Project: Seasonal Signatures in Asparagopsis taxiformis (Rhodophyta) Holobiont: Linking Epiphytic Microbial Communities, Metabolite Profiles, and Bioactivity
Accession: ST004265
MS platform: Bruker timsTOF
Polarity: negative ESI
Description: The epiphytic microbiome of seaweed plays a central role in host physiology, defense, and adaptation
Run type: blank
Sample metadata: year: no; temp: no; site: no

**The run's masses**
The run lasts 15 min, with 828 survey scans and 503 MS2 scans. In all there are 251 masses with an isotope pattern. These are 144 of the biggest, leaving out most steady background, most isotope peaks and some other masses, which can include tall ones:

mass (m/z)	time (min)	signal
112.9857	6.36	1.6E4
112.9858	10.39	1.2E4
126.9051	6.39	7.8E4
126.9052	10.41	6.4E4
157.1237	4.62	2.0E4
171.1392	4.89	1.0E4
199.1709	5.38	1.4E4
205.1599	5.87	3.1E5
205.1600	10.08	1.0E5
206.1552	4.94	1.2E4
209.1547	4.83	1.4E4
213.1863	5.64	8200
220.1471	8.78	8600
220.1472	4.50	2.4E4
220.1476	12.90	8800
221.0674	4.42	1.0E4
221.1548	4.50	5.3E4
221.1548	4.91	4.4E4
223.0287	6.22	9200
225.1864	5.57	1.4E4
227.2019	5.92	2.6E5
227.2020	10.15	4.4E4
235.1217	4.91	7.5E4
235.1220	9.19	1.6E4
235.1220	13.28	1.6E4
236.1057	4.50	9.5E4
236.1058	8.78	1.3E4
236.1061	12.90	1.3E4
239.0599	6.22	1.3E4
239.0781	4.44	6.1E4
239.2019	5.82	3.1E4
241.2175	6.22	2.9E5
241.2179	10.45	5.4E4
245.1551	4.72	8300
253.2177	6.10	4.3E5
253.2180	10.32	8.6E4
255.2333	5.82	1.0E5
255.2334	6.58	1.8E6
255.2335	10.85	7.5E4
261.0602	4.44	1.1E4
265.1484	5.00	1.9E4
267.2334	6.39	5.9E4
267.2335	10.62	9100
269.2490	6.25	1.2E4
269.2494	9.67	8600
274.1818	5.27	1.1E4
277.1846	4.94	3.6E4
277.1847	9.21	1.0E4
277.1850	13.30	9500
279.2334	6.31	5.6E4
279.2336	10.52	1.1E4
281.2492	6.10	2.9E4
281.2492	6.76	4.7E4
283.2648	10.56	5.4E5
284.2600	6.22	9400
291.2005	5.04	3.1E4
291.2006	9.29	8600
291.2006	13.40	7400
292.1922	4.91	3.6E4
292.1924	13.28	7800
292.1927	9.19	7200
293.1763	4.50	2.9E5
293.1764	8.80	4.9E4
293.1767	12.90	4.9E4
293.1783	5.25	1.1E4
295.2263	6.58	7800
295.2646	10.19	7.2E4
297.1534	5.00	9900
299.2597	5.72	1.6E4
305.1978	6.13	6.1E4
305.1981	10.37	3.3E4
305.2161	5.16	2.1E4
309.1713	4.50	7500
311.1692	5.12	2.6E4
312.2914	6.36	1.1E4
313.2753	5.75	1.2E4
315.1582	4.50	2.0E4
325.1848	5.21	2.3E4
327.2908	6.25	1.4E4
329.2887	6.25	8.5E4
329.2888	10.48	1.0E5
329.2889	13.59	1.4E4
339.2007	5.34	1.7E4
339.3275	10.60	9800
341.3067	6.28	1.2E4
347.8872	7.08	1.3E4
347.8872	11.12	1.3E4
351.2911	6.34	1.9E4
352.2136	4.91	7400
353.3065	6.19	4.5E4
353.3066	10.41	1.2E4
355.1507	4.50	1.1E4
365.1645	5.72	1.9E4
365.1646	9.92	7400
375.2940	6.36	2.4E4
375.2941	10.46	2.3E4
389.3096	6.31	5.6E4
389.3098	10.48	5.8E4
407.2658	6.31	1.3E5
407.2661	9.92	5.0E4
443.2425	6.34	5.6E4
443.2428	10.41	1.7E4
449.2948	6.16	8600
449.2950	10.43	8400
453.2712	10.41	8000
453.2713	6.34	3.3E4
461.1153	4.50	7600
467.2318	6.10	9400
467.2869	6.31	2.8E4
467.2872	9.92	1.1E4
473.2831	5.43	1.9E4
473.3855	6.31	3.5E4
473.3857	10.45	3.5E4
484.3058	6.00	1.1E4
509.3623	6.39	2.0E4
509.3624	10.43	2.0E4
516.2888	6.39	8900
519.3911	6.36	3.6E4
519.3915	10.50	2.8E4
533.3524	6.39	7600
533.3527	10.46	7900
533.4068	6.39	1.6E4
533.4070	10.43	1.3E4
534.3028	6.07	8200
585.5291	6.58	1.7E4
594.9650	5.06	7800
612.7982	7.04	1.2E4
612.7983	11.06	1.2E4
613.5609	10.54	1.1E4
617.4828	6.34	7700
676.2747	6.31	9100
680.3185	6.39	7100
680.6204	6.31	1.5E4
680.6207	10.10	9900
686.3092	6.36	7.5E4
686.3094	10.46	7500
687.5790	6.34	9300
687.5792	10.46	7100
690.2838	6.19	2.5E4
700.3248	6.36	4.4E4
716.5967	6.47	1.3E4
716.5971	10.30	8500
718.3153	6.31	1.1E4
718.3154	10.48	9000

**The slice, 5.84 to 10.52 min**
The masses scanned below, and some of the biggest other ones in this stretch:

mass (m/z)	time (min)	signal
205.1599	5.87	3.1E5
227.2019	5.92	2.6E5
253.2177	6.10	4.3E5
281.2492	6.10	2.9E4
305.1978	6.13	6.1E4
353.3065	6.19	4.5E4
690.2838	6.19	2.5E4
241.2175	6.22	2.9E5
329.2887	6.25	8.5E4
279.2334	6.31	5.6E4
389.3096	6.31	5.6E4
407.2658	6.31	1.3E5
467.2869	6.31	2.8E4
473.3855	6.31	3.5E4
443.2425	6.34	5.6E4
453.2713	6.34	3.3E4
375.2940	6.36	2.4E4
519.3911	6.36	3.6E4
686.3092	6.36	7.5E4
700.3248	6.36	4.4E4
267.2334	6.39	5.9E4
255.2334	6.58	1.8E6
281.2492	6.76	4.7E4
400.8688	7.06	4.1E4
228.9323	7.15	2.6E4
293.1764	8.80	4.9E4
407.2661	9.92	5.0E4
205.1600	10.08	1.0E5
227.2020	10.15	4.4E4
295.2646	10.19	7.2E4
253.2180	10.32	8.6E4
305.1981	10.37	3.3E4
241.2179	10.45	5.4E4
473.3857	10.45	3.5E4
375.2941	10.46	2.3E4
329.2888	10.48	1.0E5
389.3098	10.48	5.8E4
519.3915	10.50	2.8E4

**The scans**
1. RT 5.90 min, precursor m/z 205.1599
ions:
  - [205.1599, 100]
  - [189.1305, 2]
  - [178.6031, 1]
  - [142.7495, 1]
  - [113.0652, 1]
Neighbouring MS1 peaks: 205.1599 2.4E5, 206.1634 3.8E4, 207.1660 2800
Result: The ion is C14H21O-. A better scan would help confirm this.

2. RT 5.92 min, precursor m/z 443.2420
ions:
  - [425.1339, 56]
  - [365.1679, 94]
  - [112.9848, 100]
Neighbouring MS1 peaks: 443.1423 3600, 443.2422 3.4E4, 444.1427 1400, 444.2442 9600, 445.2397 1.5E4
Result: Ion formula probably C20H40ClO8-. Another ion of the same compound would help confirm this. Some main peaks are unassigned, so the spectrum may be mixed.

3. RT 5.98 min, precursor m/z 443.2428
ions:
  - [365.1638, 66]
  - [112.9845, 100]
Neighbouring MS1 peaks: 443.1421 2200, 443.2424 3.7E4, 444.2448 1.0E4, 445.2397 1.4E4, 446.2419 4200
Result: Ion formula probably C20H40ClO8-. Another ion of the same compound would help confirm this. Some main peaks are unassigned, so the spectrum may be mixed.

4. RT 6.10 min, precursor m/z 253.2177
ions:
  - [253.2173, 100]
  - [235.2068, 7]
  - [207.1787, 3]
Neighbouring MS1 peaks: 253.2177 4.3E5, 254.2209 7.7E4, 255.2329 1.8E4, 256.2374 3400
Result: Ion C16H29O2-, likely [M-H]- of C16H30O2; structure open. A better scan would help confirm this.
Fragment ions:
m/z 253.2173 precursor
m/z 235.2068 C16H27O- (H2O lost)

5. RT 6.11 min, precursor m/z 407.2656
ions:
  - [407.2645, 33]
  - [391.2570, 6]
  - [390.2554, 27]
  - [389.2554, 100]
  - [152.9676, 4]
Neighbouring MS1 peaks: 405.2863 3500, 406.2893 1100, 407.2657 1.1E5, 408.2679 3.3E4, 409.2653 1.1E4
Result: Elutes with scan 2, and together they fit one molecule, C20H40O8, as [M+Cl]- there and [M-H]- here. That would make the ion C20H39O8-.
Fragment ions:
m/z 407.2645 precursor
m/z 389.2554 C20H37O7- (H2O lost)

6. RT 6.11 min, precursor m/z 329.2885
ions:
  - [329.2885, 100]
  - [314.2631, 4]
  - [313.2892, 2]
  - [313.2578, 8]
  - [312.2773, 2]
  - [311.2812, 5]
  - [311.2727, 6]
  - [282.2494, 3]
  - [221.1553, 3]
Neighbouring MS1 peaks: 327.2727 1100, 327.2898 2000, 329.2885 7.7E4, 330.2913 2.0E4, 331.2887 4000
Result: Ion formula probably C20H39O3-. The selected precursor is its M+2 isotope peak.

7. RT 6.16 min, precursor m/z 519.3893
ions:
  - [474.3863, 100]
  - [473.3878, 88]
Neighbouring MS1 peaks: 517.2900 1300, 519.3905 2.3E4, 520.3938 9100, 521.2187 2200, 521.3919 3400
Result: Ion formula probably C28H55O8-. A better scan would help confirm this. Some main peaks are unassigned, so the spectrum may be mixed.

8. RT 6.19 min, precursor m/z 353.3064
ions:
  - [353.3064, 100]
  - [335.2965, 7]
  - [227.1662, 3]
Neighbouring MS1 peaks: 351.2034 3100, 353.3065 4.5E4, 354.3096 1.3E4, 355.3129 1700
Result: Ion C22H41O3-, likely [M-H]- of C22H42O3; structure open.
Fragment ions:
m/z 353.3064 precursor
m/z 335.2965 C22H39O2- (H2O lost)
m/z 227.1662 C13H23O3- (C9H18 lost)

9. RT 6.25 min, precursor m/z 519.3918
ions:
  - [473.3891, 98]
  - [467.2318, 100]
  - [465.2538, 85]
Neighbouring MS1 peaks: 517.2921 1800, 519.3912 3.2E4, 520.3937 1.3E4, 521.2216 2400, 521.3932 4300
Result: Ion formula probably C28H55O8-. A better scan would help confirm this. Some main peaks are unassigned, so the spectrum may be mixed.

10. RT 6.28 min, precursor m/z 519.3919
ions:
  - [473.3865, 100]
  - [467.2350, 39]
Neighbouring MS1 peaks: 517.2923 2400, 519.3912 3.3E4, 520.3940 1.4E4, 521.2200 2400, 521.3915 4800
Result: Ion formula probably C28H55O8-.
Fragment ions:
m/z 473.3865 C27H53O6- (CH2O2 lost)

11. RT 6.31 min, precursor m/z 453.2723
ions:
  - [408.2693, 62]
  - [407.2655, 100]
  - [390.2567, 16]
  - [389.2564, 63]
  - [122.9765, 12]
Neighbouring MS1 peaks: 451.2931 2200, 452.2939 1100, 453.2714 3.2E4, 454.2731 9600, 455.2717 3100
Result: This mass peaks at the same time as that of scan 2, and the two masses fit one molecule, C20H40O8, as [M+Cl]- there and [M+HCOO]- here. Going by this scan only: Precursor loses CH2O2 to 407.2655, CH2O2 + H2O to 389.2564. No formula scored well. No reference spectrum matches.

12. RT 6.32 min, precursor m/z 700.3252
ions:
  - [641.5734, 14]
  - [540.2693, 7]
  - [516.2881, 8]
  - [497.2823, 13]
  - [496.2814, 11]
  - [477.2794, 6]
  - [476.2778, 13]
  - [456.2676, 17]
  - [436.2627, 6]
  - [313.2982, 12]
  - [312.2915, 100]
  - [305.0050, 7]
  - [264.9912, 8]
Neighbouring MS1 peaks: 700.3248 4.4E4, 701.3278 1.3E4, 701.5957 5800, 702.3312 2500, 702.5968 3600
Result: Ranked ion formulas (unconfirmed): C37H51NO10P- 0.31. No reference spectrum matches.

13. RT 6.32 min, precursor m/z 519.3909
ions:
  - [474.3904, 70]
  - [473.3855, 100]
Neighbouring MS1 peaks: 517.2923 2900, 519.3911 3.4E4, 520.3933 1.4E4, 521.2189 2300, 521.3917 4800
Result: Ion formula probably C28H55O8-.
Fragment ions:
m/z 473.3855 C27H53O6- (CH2O2 lost)

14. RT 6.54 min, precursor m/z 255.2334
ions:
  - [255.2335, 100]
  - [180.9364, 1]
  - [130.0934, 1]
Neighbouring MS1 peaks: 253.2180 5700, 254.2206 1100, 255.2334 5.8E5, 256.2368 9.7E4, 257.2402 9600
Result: The ion is C16H31O2-. A better scan would help confirm this.

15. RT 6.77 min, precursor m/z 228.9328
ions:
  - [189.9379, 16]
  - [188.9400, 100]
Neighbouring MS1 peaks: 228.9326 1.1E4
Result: Reads as inorganic or metal-containing ion. A better scan would help confirm this.

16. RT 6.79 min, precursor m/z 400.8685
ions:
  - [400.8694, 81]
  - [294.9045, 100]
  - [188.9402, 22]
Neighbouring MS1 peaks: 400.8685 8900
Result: Reads as inorganic or metal-containing ion. A better scan would help confirm this.

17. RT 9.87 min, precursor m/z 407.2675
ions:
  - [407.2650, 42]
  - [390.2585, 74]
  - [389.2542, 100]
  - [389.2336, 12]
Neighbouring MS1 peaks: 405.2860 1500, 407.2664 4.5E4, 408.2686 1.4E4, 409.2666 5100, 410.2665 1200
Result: Ion formula probably C21H35N4O4-.

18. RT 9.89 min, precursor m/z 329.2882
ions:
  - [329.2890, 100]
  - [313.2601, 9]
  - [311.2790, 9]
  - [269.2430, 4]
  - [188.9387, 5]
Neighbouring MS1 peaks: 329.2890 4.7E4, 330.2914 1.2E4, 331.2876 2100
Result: Ion formula probably C20H41OS-. A better scan would help confirm this.

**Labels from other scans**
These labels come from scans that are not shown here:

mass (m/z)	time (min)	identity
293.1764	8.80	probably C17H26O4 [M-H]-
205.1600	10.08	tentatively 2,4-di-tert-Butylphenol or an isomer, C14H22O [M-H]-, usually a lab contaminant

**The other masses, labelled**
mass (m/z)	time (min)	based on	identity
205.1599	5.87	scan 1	probably C14H21O-
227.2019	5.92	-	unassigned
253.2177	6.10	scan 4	probably C16H30O2 [M-H]-
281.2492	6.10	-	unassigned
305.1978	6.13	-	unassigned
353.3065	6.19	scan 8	probably C22H42O3 [M-H]-
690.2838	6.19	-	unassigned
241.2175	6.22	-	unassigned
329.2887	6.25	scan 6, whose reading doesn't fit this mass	unassigned
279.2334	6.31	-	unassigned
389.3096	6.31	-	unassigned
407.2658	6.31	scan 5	tentatively C20H39O8-, which with 453.2713 and 443.2425 fits [M-H]- of C20H40O8
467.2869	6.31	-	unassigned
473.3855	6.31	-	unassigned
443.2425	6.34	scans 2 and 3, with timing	probably [M+Cl]- of the molecule that gives 407.2658 (tentatively C20H40O8)
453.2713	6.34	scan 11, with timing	probably [M+HCOO]- of the molecule that gives 407.2658 (tentatively C20H40O8)
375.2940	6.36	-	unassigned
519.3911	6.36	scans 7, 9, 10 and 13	tentatively C28H55O8- (the spectrum may be mixed)
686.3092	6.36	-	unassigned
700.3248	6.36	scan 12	unassigned
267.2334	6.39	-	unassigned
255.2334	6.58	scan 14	probably C16H31O2-
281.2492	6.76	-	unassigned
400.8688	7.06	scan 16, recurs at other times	probably an inorganic or metal-containing ion (perhaps background, or a peak's tail)
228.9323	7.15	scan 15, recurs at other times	probably an inorganic or metal-containing ion (perhaps background, or a peak's tail)
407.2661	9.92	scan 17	tentatively C21H35N4O4-
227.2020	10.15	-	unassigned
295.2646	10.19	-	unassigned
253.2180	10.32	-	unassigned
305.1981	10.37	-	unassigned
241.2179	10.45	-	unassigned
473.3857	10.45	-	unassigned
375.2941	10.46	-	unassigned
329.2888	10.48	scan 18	tentatively C20H41OS-
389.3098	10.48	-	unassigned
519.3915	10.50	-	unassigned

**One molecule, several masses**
- At 6.31 min, 3 masses probably come from one molecule, C20H40O8: 407.2658 [M-H]-, 453.2713 [M+HCOO]- and 443.2425 [M+Cl]-.